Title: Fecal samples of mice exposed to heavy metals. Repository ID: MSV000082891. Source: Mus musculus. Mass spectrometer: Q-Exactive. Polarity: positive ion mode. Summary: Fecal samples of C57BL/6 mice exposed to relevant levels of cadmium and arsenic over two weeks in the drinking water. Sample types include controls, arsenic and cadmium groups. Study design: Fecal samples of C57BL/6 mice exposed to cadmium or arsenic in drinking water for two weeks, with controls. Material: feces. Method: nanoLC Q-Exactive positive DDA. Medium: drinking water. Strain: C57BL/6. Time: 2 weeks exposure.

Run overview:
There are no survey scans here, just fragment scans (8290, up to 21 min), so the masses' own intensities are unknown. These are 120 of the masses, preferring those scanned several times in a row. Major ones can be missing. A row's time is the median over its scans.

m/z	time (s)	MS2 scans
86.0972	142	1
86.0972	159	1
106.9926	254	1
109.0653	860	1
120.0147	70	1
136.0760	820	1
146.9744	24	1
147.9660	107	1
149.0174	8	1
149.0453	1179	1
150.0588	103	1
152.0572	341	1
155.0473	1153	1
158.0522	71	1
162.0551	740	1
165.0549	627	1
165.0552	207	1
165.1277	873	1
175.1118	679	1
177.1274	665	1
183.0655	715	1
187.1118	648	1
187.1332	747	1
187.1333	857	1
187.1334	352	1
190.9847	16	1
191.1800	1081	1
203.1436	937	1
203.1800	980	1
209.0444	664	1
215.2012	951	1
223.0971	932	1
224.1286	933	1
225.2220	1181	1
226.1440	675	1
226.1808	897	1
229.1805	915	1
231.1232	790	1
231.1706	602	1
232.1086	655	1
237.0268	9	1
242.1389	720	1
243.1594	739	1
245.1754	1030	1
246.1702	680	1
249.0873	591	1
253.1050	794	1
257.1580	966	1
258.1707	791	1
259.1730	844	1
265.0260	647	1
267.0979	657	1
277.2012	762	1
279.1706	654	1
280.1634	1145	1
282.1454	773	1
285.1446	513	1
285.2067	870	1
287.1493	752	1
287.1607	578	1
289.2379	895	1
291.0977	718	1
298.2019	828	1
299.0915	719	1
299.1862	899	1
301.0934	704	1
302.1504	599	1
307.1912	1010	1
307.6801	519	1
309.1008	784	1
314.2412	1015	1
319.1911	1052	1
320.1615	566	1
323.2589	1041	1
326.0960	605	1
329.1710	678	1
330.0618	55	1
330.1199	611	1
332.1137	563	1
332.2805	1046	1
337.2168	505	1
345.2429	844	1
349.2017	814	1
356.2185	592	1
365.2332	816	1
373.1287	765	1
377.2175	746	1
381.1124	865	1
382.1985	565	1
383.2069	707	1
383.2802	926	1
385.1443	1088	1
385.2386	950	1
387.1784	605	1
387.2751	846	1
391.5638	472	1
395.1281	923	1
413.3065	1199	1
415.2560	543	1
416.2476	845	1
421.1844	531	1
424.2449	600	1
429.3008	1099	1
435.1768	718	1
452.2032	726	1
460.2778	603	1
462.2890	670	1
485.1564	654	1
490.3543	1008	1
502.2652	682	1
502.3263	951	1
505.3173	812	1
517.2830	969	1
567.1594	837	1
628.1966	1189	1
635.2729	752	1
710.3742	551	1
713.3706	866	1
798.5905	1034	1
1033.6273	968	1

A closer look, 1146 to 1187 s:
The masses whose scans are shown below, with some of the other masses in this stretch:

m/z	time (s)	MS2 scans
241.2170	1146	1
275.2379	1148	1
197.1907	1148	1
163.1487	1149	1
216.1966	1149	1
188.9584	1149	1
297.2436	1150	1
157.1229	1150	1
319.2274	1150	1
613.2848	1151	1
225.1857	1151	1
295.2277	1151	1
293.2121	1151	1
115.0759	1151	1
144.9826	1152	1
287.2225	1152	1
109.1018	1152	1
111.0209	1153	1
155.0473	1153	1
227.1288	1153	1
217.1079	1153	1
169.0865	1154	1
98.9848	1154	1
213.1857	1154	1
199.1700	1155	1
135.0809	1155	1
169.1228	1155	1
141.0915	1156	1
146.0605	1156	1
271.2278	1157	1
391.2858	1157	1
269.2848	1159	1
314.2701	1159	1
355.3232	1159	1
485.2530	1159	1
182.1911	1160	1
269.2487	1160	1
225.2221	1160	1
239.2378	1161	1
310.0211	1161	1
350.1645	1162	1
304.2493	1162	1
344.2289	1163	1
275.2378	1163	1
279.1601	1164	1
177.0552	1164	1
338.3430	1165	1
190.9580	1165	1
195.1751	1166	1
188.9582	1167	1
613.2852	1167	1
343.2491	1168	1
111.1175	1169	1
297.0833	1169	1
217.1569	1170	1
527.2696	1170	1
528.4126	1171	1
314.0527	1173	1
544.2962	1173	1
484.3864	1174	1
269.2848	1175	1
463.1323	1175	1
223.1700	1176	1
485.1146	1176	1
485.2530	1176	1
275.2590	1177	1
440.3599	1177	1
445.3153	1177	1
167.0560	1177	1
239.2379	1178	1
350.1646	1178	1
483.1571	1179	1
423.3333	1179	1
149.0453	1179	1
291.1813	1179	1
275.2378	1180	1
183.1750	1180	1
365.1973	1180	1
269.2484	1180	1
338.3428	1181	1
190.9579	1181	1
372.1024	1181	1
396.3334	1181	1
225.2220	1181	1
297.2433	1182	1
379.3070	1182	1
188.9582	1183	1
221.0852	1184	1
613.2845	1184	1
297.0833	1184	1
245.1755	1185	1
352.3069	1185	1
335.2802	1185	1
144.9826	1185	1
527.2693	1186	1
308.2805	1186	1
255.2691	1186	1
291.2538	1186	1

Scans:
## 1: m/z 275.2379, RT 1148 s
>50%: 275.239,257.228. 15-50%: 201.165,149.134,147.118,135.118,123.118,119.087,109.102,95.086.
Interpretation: Composition C19H31O+; not identified further.
Peak formulas, by exact mass:
  275.239 C19H31O+ precursor
  257.228 C19H29+ loss of H2O
  201.165 C15H21+ loss of C4H10O
  149.134 C11H17+
  147.118 C11H15+
  135.118 C10H15+
  123.118 C9H15+
  119.087 C9H11+
  109.102 C8H13+
  95.086 C7H11+

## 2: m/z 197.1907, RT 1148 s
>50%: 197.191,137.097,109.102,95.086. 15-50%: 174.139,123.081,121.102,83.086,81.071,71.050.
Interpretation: Composition C13H25O+; not identified further. Possibly formed in the source.
Peak formulas, by exact mass:
  197.191 C13H25O+ precursor
  109.102 C8H13+ loss of C5H12O
  95.086 C7H11+
  83.086 C6H11+
  81.071 C6H9+
  71.050 C4H7O+

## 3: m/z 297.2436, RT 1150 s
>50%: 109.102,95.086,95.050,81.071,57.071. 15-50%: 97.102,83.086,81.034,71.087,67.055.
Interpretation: Composition C18H33O3+; not identified further.
Peak formulas, by exact mass:
  109.102 C8H13+
  97.102 C7H13+
  95.086 C7H11+
  95.050 C6H7O+
  83.086 C6H11+
  81.071 C6H9+
  81.034 C5H5O+
  71.087 C5H11+
  67.055 C5H7+
  57.071 C4H9+

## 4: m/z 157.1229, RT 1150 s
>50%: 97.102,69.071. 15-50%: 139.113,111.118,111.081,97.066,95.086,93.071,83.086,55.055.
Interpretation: Ion C9H17O2+, likely [M+H]+ of C9H16O2; structure open. Class: Lactones.
Peak formulas, by exact mass:
  139.113 C9H15O+ loss of H2O
  111.118 C8H15+ loss of CH2O2
  111.081 C7H11O+ loss of C2H6O
  97.102 C7H13+ loss of C2H4O2
  97.066 C6H9O+ loss of C3H8O
  95.086 C7H11+ loss of C2H6O2
  93.071 C7H9+
  83.086 C6H11+ loss of C3H6O2
  69.071 C5H9+ loss of C4H8O2
  55.055 C4H7+
Ranked candidates for C9H16O2 [M+H]+:
  Delta-nonalactone, CCCCC1CCCC(=O)O1 0.14
  -Nonanolactone, CCCCCC1CCC(=O)O1 0.14
  3-Methyl-4-octanolide, CCCCC1OC(=O)CC1C 0.05
  4-Hydroxynonenal, CCCCCC(O)C=CC=O 0.03
  other 0.64

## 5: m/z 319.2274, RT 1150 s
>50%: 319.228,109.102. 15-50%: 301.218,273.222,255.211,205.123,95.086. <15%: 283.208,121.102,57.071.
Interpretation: Composition C20H31O3+; not identified further.
Peak formulas, by exact mass:
  319.228 C20H31O3+ precursor
  301.218 C20H29O2+ loss of H2O
  283.208 C20H27O+ loss of 2 H2O
  273.222 C19H29O+ loss of CH2O2
  255.211 C19H27+ loss of CH2O2 + H2O
  205.123 C13H17O2+
  121.102 C9H13+
  109.102 C8H13+
  95.086 C7H11+
  57.071 C4H9+

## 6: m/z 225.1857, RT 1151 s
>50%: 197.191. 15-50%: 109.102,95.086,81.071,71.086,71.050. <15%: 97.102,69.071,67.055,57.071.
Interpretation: Composition C14H25O2+; not identified further. Class: Fatty Acyls.
Peak formulas, by exact mass:
  197.191 C13H25O+ loss of CO
  109.102 C8H13+
  97.102 C7H13+
  95.086 C7H11+
  81.071 C6H9+
  71.086 C5H11+
  71.050 C4H7O+
  69.071 C5H9+
  67.055 C5H7+
  57.071 C4H9+

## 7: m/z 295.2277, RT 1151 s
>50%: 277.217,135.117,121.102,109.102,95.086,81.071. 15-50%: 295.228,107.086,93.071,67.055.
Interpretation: Composition C18H31O3+; not identified further.
Peak formulas, by exact mass:
  295.228 C18H31O3+ precursor
  277.217 C18H29O2+ loss of H2O
  135.117 C10H15+
  121.102 C9H13+
  109.102 C8H13+
  107.086 C8H11+
  95.086 C7H11+
  93.071 C7H9+
  81.071 C6H9+
  67.055 C5H7+

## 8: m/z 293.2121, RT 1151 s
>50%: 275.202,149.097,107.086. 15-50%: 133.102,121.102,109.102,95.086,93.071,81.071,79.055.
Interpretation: Composition C18H29O3+; not identified further. Class: Fatty Acyls.
Peak formulas, by exact mass:
  275.202 C18H27O2+ loss of H2O
  149.097 C10H13O+
  133.102 C10H13+
  121.102 C9H13+
  109.102 C8H13+
  107.086 C8H11+
  95.086 C7H11+
  93.071 C7H9+
  81.071 C6H9+
  79.055 C6H7+

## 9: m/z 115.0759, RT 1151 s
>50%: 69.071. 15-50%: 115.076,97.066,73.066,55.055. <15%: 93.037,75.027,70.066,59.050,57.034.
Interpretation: Ion C6H11O2+, likely [M+H]+ of C6H10O2; structure open. Class: Lactones.
Peak formulas, by exact mass:
  115.076 C6H11O2+ precursor
  97.066 C6H9O+ loss of H2O
  73.066 C4H9O+ loss of C2H2O
  69.071 C5H9+ loss of CH2O2
  59.050 C3H7O+ loss of C3H4O
  57.034 C3H5O+ loss of C3H6O
  55.055 C4H7+ loss of C2H4O2

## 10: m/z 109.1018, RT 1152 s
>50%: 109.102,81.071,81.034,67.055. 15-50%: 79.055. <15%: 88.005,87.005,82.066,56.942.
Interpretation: Composition C8H13+; not identified further.
Peak formulas, by exact mass:
  109.102 C8H13+ precursor
  81.071 C6H9+ loss of C2H4
  79.055 C6H7+ loss of C2H6
  67.055 C5H7+ loss of C3H6

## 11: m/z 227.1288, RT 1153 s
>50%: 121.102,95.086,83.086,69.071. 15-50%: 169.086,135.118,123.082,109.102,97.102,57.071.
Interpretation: Ion C12H19O4+, likely [M+H]+ of C12H18O4; structure open.
Peak formulas, by exact mass:
  169.086 C9H13O3+ loss of C3H6O
  135.118 C10H15+ loss of C2H4O4
  123.082 C8H11O+
  121.102 C9H13+
  109.102 C8H13+
  97.102 C7H13+
  95.086 C7H11+
  83.086 C6H11+
  69.071 C5H9+
  57.071 C4H9+
Ranked candidates for C12H18O4 [M+H]+:
  bis(prop-2-enyl) hexanedioate, C=CCOC(=O)CCCCC(=O)OCC=C 0.21
  bis(prop-2-enyl) 2-propylpropanedioate, C=CCOC(=O)C(CCC)C(=O)OCC=C 0.14
  bis(prop-2-enyl) 2-methylpentanedioate, C=CCOC(=O)CCC(C)C(=O)OCC=C 0.04
  bis(prop-2-enyl) 2-propan-2-ylpropanedioate, C=CCOC(=O)C(C(=O)OCC=C)C(C)C 0.04
  other 0.57

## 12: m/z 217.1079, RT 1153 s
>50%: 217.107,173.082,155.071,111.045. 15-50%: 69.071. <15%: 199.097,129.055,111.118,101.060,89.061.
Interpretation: Best ion formula, uncertain: C10H17O5+.
Peak formulas, by exact mass:
  217.107 C10H17O5+ precursor
  199.097 C10H15O4+ loss of H2O
  173.082 C8H13O4+ loss of C2H4O
  155.071 C8H11O3+ loss of C2H6O2
  129.055 C6H9O3+ loss of C4H8O2
  111.118 C8H15+
  111.045 C6H7O2+
  101.060 C5H9O2+
  89.061 C4H9O2+
  69.071 C5H9+

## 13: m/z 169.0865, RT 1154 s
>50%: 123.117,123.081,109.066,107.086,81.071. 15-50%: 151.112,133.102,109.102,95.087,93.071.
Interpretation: Composition C9H13O3+; not identified further.
Peak formulas, by exact mass:
  123.081 C8H11O+ loss of CH2O2
  109.066 C7H9O+ loss of C2H4O2
  107.086 C8H11+ loss of CH2O3
  95.087 C7H11+ loss of C2H2O3
  93.071 C7H9+ loss of C2H4O3
  81.071 C6H9+ loss of C3H4O3

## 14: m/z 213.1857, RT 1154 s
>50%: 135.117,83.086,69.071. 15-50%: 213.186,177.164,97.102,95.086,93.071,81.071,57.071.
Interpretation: Composition C13H25O2+; not identified further.
Peak formulas, by exact mass:
  213.186 C13H25O2+ precursor
  177.164 C13H21+ loss of 2 H2O
  135.117 C10H15+
  97.102 C7H13+
  95.086 C7H11+
  93.071 C7H9+
  83.086 C6H11+
  81.071 C6H9+
  69.071 C5H9+
  57.071 C4H9+

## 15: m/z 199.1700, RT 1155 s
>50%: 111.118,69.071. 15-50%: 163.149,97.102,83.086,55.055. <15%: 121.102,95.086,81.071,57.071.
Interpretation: Composition C12H23O2+; not identified further.
Peak formulas, by exact mass:
  163.149 C12H19+ loss of 2 H2O
  121.102 C9H13+
  111.118 C8H15+ loss of C4H8O2
  97.102 C7H13+
  95.086 C7H11+
  83.086 C6H11+
  81.071 C6H9+
  69.071 C5H9+
  57.071 C4H9+
  55.055 C4H7+

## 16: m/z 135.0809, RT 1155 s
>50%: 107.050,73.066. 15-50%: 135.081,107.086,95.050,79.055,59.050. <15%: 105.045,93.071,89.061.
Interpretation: Composition C9H11O+; not identified further.
Peak formulas, by exact mass:
  135.081 C9H11O+ precursor
  107.086 C8H11+ loss of CO
  107.050 C7H7O+ loss of C2H4
  95.050 C6H7O+ loss of C3H4
  93.071 C7H9+ loss of C2H2O
  79.055 C6H7+ loss of C3H4O
  59.050 C3H7O+ loss of C6H4

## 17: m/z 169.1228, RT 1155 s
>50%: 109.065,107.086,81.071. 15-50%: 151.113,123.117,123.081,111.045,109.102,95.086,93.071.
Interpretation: Ion C10H17O2+, likely [M+H]+ of C10H16O2; structure open.
Peak formulas, by exact mass:
  151.113 C10H15O+ loss of H2O
  123.117 C9H15+ loss of CH2O2
  123.081 C8H11O+ loss of C2H6O
  111.045 C6H7O2+ loss of C4H10
  109.102 C8H13+ loss of C2H4O2
  109.065 C7H9O+ loss of C3H8O
  107.086 C8H11+ loss of C2H6O2
  95.086 C7H11+ loss of C3H6O2
  93.071 C7H9+ loss of C3H8O2
  81.071 C6H9+ loss of C4H8O2
Ranked candidates for C10H16O2 [M+H]+:
  diosphenol, CC1=C(O)C(=O)C(C(C)C)CC1 0.11
  Geranic acid, CC(C)=CCCC(C)=CC(=O)O 0.05
  Massoia lactone, CCCCCC1CC=CC(=O)O1 0.04
  other 0.80

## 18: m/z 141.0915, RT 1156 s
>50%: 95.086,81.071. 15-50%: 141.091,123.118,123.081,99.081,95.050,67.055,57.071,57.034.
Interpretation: Ion C8H13O2+, likely [M+H]+ of C8H12O2; structure open.
Peak formulas, by exact mass:
  141.091 C8H13O2+ precursor
  123.081 C8H11O+ loss of H2O
  99.081 C6H11O+ loss of C2H2O
  95.086 C7H11+ loss of CH2O2
  95.050 C6H7O+ loss of C2H6O
  81.071 C6H9+ loss of C2H4O2
  67.055 C5H7+ loss of C3H6O2
  57.071 C4H9+ loss of C4H4O2
  57.034 C3H5O+ loss of C5H8O

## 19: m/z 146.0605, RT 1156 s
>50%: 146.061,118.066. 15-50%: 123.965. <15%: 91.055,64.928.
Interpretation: Composition C9H8NO+; not identified further.
Peak formulas, by exact mass:
  146.061 C9H8NO+ precursor
  118.066 C8H8N+ loss of CO
  91.055 C7H7+ loss of C2HNO

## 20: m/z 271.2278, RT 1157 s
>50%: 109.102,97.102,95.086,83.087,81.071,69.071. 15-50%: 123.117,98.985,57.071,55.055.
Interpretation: Composition C16H31O3+; not identified further.
Peak formulas, by exact mass:
  123.117 C9H15+
  109.102 C8H13+
  97.102 C7H13+
  95.086 C7H11+
  83.087 C6H11+
  81.071 C6H9+
  69.071 C5H9+
  57.071 C4H9+
  55.055 C4H7+

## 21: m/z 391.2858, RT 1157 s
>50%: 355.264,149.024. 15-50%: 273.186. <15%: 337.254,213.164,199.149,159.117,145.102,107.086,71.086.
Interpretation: Ion C24H39O4+, likely [M+H]+ of C24H38O4; structure open. Class: Steroids and steroid derivatives.
Peak formulas, by exact mass:
  355.264 C24H35O2+ loss of 2 H2O
  337.254 C24H33O+ loss of 3 H2O
  273.186 C18H25O2+
  213.164 C16H21+
  199.149 C15H19+
  159.117 C12H15+
  149.024 C8H5O3+
  145.102 C11H13+
  107.086 C8H11+
  71.086 C5H11+
Ranked candidates for C24H38O4 [M+H]+:
  3beta,7beta-Dihydroxychol-5-en-24-oic Acid, CC(CCC(=O)O)C1CCC2C3C(O)C=C4CC(O)CCC4(C)C3CCC12C 0.05
  3beta,6beta-Dihydroxychol-4-en-24-oic Acid, CC(CCC(=O)O)C1CCC2C3CC(O)C4=CC(O)CCC4(C)C3CCC12C 0.04
  3beta-Hydroxy-11-oxo-5beta-cholan-24-oic Acid, CC(CCC(=O)O)C1CCC2C3CCC4CC(O)CCC4(C)C3C(=O)CC12C 0.04
  other 0.87

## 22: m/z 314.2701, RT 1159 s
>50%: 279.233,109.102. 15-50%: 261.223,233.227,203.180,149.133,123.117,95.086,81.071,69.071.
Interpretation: Ion C18H36NO3+, likely [M+NH4]+ of C18H32O3; structure open.
Peak formulas, by exact mass:
  279.233 C18H31O2+ loss of H2O + NH3
  261.223 C18H29O+ loss of 2 H2O + NH3
  203.180 C15H23+
  149.133 C11H17+
  123.117 C9H15+
  109.102 C8H13+
  95.086 C7H11+
  81.071 C6H9+
  69.071 C5H9+

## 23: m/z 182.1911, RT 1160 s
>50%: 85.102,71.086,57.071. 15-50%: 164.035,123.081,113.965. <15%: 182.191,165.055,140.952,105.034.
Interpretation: Composition C12H24N+; not identified further.
Peak formulas, by exact mass:
  182.191 C12H24N+ precursor
  85.102 C6H13+ loss of C6H11N
  71.086 C5H11+
  57.071 C4H9+

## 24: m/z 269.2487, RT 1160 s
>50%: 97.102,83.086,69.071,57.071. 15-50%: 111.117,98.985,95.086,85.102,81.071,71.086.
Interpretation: Composition C17H33O2+; not identified further. Class: Fatty Acyls.
Peak formulas, by exact mass:
  111.117 C8H15+
  97.102 C7H13+
  95.086 C7H11+
  85.102 C6H13+
  83.086 C6H11+
  81.071 C6H9+
  71.086 C5H11+
  69.071 C5H9+
  57.071 C4H9+
Ranked candidates for C17H34O3 [M+H-H2O]+:
  methyl 7-hydroxyhexadecanoate, CCCCCCCCCC(O)CCCCCC(=O)OC 0.07
  methyl 10-hydroxyhexadecanoate, CCCCCCC(O)CCCCCCCCC(=O)OC 0.07
  methyl 8-hydroxyhexadecanoate, CCCCCCCCC(O)CCCCCCC(=O)OC 0.06
  methyl 6-hydroxyhexadecanoate, CCCCCCCCCCC(O)CCCCC(=O)OC 0.05
  methyl 9-hydroxyhexadecanoate, CCCCCCCC(O)CCCCCCCC(=O)OC 0.03
  other 0.72

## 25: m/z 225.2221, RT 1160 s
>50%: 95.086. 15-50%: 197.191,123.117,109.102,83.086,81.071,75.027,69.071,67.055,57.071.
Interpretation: Composition C15H29O+; not identified further.
Peak formulas, by exact mass:
  197.191 C13H25O+ loss of C2H4
  123.117 C9H15+
  109.102 C8H13+
  95.086 C7H11+
  83.086 C6H11+
  81.071 C6H9+
  69.071 C5H9+
  67.055 C5H7+
  57.071 C4H9+

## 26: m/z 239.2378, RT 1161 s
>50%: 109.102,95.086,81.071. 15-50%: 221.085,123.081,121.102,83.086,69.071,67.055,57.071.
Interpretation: Composition C16H31O+; not identified further.
Peak formulas, by exact mass:
  121.102 C9H13+
  109.102 C8H13+
  95.086 C7H11+
  83.086 C6H11+
  81.071 C6H9+
  69.071 C5H9+
  67.055 C5H7+
  57.071 C4H9+

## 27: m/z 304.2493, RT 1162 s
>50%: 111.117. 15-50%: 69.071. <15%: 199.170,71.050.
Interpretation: Composition C16H34NO4+; not identified further. Class: Carboxylic acids and derivatives.
Peak formulas, by exact mass:
  199.170 C12H23O2+
  111.117 C8H15+
  69.071 C5H9+

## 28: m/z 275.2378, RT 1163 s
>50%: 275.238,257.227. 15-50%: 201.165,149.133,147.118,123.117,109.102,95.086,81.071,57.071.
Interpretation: Composition C19H31O+; not identified further.
Peak formulas, by exact mass:
  275.238 C19H31O+ precursor
  257.227 C19H29+ loss of H2O
  201.165 C15H21+ loss of C4H10O
  149.133 C11H17+
  147.118 C11H15+
  123.117 C9H15+
  109.102 C8H13+
  95.086 C7H11+
  81.071 C6H9+
  57.071 C4H9+

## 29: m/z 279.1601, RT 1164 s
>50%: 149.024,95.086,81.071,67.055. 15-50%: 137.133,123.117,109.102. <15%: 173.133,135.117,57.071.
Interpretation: Ion C16H23O4+, likely [M+H]+ of C16H22O4; structure open.
Peak formulas, by exact mass:
  173.133 C13H17+
  149.024 C8H5O3+
  137.133 C10H17+
  135.117 C10H15+
  123.117 C9H15+
  109.102 C8H13+
  95.086 C7H11+
  81.071 C6H9+
  67.055 C5H7+
  57.071 C4H9+

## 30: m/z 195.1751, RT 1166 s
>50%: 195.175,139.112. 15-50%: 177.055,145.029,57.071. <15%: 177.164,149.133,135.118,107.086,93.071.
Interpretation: Composition C13H23O+; not identified further.
Peak formulas, by exact mass:
  195.175 C13H23O+ precursor
  177.164 C13H21+ loss of H2O
  149.133 C11H17+ loss of C2H6O
  139.112 C9H15O+ loss of C4H8
  135.118 C10H15+ loss of C3H8O
  107.086 C8H11+ loss of C5H12O
  93.071 C7H9+
  57.071 C4H9+

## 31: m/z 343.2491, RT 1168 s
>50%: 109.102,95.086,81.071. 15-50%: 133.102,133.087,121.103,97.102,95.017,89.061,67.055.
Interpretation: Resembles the [M+H]+ spectrum of Avocadyne Acetate (C#CCCCCCCCCCCCC(O)CC(O)COC(C)=O, m/z 327.2530); the precursor differs by +O. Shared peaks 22, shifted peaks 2. Formula C19H34O5, [M+H]+. Treat the relationship as a lead only.
Peak formulas, by exact mass:
  133.102 C10H13+
  121.103 C9H13+
  109.102 C8H13+
  97.102 C7H13+
  95.086 C7H11+
  81.071 C6H9+
  67.055 C5H7+

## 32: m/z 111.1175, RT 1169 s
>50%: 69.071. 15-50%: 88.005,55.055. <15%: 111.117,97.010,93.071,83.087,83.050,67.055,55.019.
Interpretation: Composition C8H15+; not identified further.
Peak formulas, by exact mass:
  111.117 C8H15+ precursor
  69.071 C5H9+ loss of C3H6
  55.055 C4H7+ loss of C4H8

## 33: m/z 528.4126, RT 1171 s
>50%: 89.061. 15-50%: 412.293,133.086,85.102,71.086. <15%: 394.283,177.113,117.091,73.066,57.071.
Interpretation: Composition C26H58NO9+; not identified further. Class: Organooxygen compounds.
Peak formulas, by exact mass:
  412.293 C19H42NO8+
  177.113 C8H17O4+
  133.086 C6H13O3+
  89.061 C4H9O2+
  85.102 C6H13+
  73.066 C4H9O+
  71.086 C5H11+
  57.071 C4H9+

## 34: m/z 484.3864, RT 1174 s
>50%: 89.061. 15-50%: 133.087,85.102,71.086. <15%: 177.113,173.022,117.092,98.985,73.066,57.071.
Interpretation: Tentatively CCCCCCCCCCOCCOCCOCCOCCOCCOCCOCCO or a related isomer (C24H50O8, [M+NH4]+). Class: Organooxygen compounds.
Peak formulas, by exact mass:
  177.113 C8H17O4+
  133.087 C6H13O3+
  89.061 C4H9O2+
  85.102 C6H13+
  73.066 C4H9O+
  71.086 C5H11+
  57.071 C4H9+

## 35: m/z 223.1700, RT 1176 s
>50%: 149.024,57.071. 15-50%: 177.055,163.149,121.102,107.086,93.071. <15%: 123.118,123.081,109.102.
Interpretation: Composition C14H23O2+; not identified further.
Peak formulas, by exact mass:
  163.149 C12H19+ loss of C2H4O2
  123.118 C9H15+
  123.081 C8H11O+
  121.102 C9H13+
  109.102 C8H13+
  107.086 C8H11+
  93.071 C7H9+
  57.071 C4H9+

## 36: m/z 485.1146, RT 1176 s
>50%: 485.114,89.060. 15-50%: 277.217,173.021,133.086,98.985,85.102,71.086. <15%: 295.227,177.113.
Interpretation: Best ion formula, uncertain: C23H21F3N2NaO3S+. Another ion of the same compound would help confirm this.
Peak formulas, by exact mass:
  485.114 C23H21F3N2NaO3S+ precursor
  85.102 C6H13+
  71.086 C5H11+

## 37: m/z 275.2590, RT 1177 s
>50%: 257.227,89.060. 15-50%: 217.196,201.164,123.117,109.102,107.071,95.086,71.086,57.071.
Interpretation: Ion C16H35O3+, likely [M+H]+ of C16H34O3; structure open.
Peak formulas, by exact mass:
  123.117 C9H15+
  109.102 C8H13+
  107.071 C4H11O3+
  95.086 C7H11+
  71.086 C5H11+
  57.071 C4H9+
Ranked candidates for C16H34O3 [M+H]+:
  2-(2-dodecoxyethoxy)ethanol, CCCCCCCCCCCCOCCOCCO 0.36
  other 0.64

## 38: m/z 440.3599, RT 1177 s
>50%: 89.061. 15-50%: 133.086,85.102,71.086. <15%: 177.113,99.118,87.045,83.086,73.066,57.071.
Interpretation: Tentatively CCCCCCCCCCOCCOCCOCCOCCOCCOCCO or a related isomer (C22H46O7, [M+NH4]+).
Peak formulas, by exact mass:
  177.113 C8H17O4+
  133.086 C6H13O3+
  89.061 C4H9O2+
  85.102 C6H13+
  83.086 C6H11+
  71.086 C5H11+
  57.071 C4H9+

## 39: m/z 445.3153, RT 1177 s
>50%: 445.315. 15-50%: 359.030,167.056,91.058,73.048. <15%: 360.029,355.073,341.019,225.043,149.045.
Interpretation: Comes out with scan 38, and the two masses fit one molecule, C22H46O7, as [M+NH4]+ there and [M+Na]+ here. So this ion is probably C22H46NaO7+.

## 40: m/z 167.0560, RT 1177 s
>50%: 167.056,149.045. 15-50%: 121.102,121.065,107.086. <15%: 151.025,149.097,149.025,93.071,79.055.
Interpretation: Best ion formula, uncertain: C5H11O6+.

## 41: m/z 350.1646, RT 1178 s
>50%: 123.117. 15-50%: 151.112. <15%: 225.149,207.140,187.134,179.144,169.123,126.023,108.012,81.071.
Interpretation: Candidate ion formulas, none certain: C15H28NO6S+, score 0.73. Top candidate: [M+H]+ of C15H27NO6S. If C15H28NO6S+: assigned ions: 225.149 C13H21O3+, 187.134 C10H19O3+, 169.123 C10H17O2+, 151.112 C10H15O+, 126.023 C2H8NO3S+, 123.117 C9H15+, 81.071 C6H9+.

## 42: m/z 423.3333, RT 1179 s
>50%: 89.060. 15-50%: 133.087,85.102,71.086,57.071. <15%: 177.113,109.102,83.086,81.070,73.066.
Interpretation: Appears at about the same time as scan 38, and the two masses fit one molecule, C22H46O7, as [M+NH4]+ there and [M+H]+ here. Tentatively CCCCCCCCCCOCCOCCOCCOCCOCCOCCO or a related isomer (C22H46O7, [M+H]+).
Peak formulas, by exact mass:
  177.113 C8H17O4+
  133.087 C6H13O3+
  89.060 C4H9O2+
  85.102 C6H13+
  81.070 C6H9+
  71.086 C5H11+
  57.071 C4H9+

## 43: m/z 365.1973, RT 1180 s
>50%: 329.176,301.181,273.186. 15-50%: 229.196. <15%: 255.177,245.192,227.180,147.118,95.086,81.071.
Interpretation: Ion C20H29O6+, likely [M+H]+ of C20H28O6; structure open.
Peak formulas, by exact mass:
  329.176 C20H25O4+ loss of 2 H2O
  301.181 C19H25O3+ loss of CH2O2 + H2O
  273.186 C18H25O2+ loss of C2H4O4
  255.177 C18H23O+
  245.192 C17H25O+
  229.196 C17H25+
  227.180 C17H23+
  147.118 C11H15+
  95.086 C7H11+
  81.071 C6H9+
Ranked candidates for C20H28O6 [M+H]+:
  Gibberellin A100, C=C1C(O)C23CC1(O)CCC2C1(C)CCCC(C)(C(=O)O)C1C3C(=O)O 0.07
  C=C1CCC2C(C)(C(=O)O)CCCC2(C)C1CCC(=CC(=O)O)C(=O)O 0.03
  other 0.90

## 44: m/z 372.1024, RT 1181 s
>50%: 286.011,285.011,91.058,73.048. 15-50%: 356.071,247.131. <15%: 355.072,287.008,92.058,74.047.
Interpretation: Reads as metal adduct ion.

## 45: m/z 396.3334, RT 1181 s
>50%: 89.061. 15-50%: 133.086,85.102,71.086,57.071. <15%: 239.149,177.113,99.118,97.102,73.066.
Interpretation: Tentatively 2-[2-[2-[2-(2-decoxyethoxy)ethoxy]ethoxy]ethoxy]ethanol, CCCCCCCCCCOCCOCCOCCOCCOCCO or a related isomer (C20H42O6, [M+NH4]+). Class: Organooxygen compounds.
Peak formulas, by exact mass:
  177.113 C8H17O4+
  133.086 C6H13O3+
  99.118 C7H15+
  89.061 C4H9O2+
  85.102 C6H13+
  73.066 C4H9O+
  71.086 C5H11+
  57.071 C4H9+

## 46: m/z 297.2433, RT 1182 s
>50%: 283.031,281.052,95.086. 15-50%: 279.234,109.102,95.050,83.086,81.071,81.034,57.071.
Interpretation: Composition C18H33O3+; not identified further.
Peak formulas, by exact mass:
  279.234 C18H31O2+ loss of H2O
  109.102 C8H13+
  95.086 C7H11+
  95.050 C6H7O+
  83.086 C6H11+
  81.071 C6H9+
  81.034 C5H5O+
  57.071 C4H9+

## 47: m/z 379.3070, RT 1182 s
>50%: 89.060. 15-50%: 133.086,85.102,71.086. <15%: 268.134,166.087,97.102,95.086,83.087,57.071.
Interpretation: Comes out with scan 45, and the two masses fit one molecule, C20H42O6, as [M+NH4]+ there and [M+H]+ here. Tentatively 2-[2-[2-[2-(2-decoxyethoxy)ethoxy]ethoxy]ethoxy]ethanol, CCCCCCCCCCOCCOCCOCCOCCOCCO or a related isomer (C20H42O6, [M+H]+). Class: Organooxygen compounds.
Peak formulas, by exact mass:
  133.086 C6H13O3+
  95.086 C7H11+
  89.060 C4H9O2+
  85.102 C6H13+
  71.086 C5H11+
  57.071 C4H9+

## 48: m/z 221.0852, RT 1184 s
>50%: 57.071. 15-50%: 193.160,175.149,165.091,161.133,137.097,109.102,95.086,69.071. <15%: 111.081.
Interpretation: Small ions: 111.081 C7H11O+, 109.102 C8H13+, 95.086 C7H11+, 69.071 C5H9+, 57.071 C4H9+.

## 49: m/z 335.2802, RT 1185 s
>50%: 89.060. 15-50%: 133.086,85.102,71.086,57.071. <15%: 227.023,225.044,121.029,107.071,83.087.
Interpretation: Tentatively 2-[2-[2-(2-decoxyethoxy)ethoxy]ethoxy]ethanol, CCCCCCCCCCOCCOCCOCCOCCO or a related isomer (C18H38O5, [M+H]+). Class: Organooxygen compounds.
Peak formulas, by exact mass:
  85.102 C6H13+
  71.086 C5H11+
  57.071 C4H9+

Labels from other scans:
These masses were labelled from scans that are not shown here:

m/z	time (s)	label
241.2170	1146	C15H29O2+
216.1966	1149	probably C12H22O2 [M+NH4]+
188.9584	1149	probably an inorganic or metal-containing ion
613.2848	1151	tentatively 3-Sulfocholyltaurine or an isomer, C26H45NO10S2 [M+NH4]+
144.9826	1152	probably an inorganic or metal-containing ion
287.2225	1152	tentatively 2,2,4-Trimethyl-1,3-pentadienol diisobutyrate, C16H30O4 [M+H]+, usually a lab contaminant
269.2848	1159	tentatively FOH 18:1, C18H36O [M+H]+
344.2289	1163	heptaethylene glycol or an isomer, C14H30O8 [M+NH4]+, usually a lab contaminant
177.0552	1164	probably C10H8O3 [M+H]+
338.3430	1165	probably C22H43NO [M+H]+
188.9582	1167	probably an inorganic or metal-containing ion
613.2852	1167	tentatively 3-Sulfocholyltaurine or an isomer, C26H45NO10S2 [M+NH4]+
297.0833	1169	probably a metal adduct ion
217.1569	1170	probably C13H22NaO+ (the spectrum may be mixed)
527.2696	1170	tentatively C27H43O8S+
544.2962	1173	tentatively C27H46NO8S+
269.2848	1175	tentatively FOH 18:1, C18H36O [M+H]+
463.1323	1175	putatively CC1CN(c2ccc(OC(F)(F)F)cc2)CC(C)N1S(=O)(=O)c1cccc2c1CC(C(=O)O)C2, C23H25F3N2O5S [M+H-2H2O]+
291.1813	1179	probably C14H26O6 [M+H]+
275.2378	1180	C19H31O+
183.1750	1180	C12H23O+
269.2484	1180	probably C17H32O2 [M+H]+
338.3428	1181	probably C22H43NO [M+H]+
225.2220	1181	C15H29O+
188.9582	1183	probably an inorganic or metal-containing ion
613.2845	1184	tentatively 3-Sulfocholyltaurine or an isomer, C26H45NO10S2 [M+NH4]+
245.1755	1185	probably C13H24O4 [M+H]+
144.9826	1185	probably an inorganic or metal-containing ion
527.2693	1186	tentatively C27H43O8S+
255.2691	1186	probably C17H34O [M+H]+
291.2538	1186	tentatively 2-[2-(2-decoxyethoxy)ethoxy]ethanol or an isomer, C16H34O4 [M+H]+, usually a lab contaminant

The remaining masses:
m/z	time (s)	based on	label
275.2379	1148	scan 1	C19H31O+
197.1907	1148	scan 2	C13H25O+
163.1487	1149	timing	probably [M+H-2H2O]+ of the molecule that gives 216.1966 (C12H22O2)
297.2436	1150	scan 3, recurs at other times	C18H33O3+ (perhaps background, or a peak's tail)
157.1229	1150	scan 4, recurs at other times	probably C9H16O2 [M+H]+ (perhaps background, or a peak's tail)
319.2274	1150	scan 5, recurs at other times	C20H31O3+ (perhaps background, or a peak's tail)
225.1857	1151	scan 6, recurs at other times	C14H25O2+ (perhaps background, or a peak's tail)
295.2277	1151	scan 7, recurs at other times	C18H31O3+ (perhaps background, or a peak's tail)
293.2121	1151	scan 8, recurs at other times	C18H29O3+ (perhaps background, or a peak's tail)
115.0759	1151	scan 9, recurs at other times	probably C6H10O2 [M+H]+ (perhaps background, or a peak's tail)
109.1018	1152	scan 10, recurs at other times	C8H13+ (perhaps background, or a peak's tail)
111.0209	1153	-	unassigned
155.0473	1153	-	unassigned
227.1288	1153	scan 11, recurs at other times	probably C12H18O4 [M+H]+ (perhaps background, or a peak's tail)
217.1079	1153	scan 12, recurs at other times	tentatively C10H17O5+ (perhaps background, or a peak's tail)
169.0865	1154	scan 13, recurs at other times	C9H13O3+ (perhaps background, or a peak's tail)
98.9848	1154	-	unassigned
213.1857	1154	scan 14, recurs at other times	C13H25O2+ (perhaps background, or a peak's tail)
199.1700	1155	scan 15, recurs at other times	C12H23O2+ (perhaps background, or a peak's tail)
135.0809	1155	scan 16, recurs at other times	C9H11O+ (perhaps background, or a peak's tail)
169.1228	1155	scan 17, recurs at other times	probably C10H16O2 [M+H]+ (perhaps background, or a peak's tail)
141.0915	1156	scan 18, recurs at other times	probably C8H12O2 [M+H]+ (perhaps background, or a peak's tail)
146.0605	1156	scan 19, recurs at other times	C9H8NO+ (perhaps background, or a peak's tail)
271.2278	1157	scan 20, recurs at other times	C16H31O3+ (perhaps background, or a peak's tail)
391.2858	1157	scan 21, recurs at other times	probably C24H38O4 [M+H]+ (perhaps background, or a peak's tail)
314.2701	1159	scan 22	probably C18H32O3 [M+NH4]+
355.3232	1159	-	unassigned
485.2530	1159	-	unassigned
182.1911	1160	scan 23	C12H24N+
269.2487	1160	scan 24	C17H33O2+
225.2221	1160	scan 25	C15H29O+
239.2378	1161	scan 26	C16H31O+
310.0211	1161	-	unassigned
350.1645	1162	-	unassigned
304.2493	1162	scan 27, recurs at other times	C16H34NO4+ (perhaps background, or a peak's tail)
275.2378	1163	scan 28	C19H31O+
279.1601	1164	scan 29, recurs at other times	probably C16H22O4 [M+H]+ (perhaps background, or a peak's tail)
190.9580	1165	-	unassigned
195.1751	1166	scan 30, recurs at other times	C13H23O+ (perhaps background, or a peak's tail)
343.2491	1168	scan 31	probably C19H34O5 [M+H]+
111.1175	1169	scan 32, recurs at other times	C8H15+ (perhaps background, or a peak's tail)
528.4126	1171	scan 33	C26H58NO9+, in a PEG-type series, so probably a contaminant
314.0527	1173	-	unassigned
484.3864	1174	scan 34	tentatively CCCCCCCCCCOCCOCCOCCOCCOCCOCCOCCO or an isomer, C24H50O8 [M+NH4]+, usually a lab contaminant
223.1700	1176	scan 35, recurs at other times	C14H23O2+ (perhaps background, or a peak's tail)
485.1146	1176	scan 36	tentatively C23H21F3N2NaO3S+
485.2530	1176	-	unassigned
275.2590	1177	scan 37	probably C16H34O3 [M+H]+
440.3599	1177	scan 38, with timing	probably [M+NH4]+ of the molecule that gives 423.3333 (tentatively CCCCCCCCCCOCCOCCOCCOCCOCCOCCO or an isomer), usually a lab contaminant
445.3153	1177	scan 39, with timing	probably [M+Na]+ of the molecule that gives 423.3333 (tentatively CCCCCCCCCCOCCOCCOCCOCCOCCOCCO or an isomer), usually a lab contaminant
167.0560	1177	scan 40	tentatively C5H11O6+
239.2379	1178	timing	probably [M+H-2H2O]+ of the molecule that gives 275.2590 (C16H34O3)
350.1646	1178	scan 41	unassigned
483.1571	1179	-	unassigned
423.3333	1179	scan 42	tentatively CCCCCCCCCCOCCOCCOCCOCCOCCOCCO or an isomer, C22H46O7 [M+H]+, usually a lab contaminant
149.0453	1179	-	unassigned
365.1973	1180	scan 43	probably C20H28O6 [M+H]+
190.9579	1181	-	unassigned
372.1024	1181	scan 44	probably a metal adduct ion
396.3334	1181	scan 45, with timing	probably [M+NH4]+ of the molecule that gives 379.3070 (C20H42O6), usually a lab contaminant
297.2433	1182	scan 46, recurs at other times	C18H33O3+ (perhaps background, or a peak's tail)
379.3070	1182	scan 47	tentatively 2-[2-[2-[2-(2-decoxyethoxy)ethoxy]ethoxy]ethoxy]ethanol or an isomer, C20H42O6 [M+H]+, usually a lab contaminant
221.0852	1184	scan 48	unassigned
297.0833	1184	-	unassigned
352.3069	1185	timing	probably [M+NH4]+ of the molecule that gives 335.2802 (C18H38O5), usually a lab contaminant
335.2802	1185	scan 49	tentatively 2-[2-[2-(2-decoxyethoxy)ethoxy]ethoxy]ethanol or an isomer, C18H38O5 [M+H]+, usually a lab contaminant
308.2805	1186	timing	probably [M+NH4]+ of the molecule that gives 291.2538 (tentatively 2-[2-(2-decoxyethoxy)ethoxy]ethanol or an isomer), usually a lab contaminant

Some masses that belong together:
- At 1149 s, 2 masses probably come from one molecule, C12H22O2: 216.1966 [M+NH4]+ and 163.1487 [M+H-2H2O]+.
- At 1177 s, 2 masses probably come from one molecule, C16H34O3: 275.2590 [M+H]+ and 239.2379 [M+H-2H2O]+.
- At 1179 s, 3 masses probably come from one molecule, tentatively CCCCCCCCCCOCCOCCOCCOCCOCCOCCO or an isomer (C22H46O7), usually a lab contaminant: 423.3333 [M+H]+, 445.3153 [M+Na]+ and 440.3599 [M+NH4]+.
- At 1182 s, 2 masses probably come from one molecule, tentatively 2-[2-[2-[2-(2-decoxyethoxy)ethoxy]ethoxy]ethoxy]ethanol or an isomer (C20H42O6), usually a lab contaminant: 379.3070 [M+H]+ and 396.3334 [M+NH4]+.
- At 1185 s, 2 masses probably come from one molecule, tentatively 2-[2-[2-(2-decoxyethoxy)ethoxy]ethoxy]ethanol or an isomer (C18H38O5), usually a lab contaminant: 335.2802 [M+H]+ and 352.3069 [M+NH4]+.
- At 1186 s, 2 masses probably come from one molecule, tentatively 2-[2-(2-decoxyethoxy)ethoxy]ethanol or an isomer (C16H34O4), usually a lab contaminant: 291.2538 [M+H]+ and 308.2805 [M+NH4]+.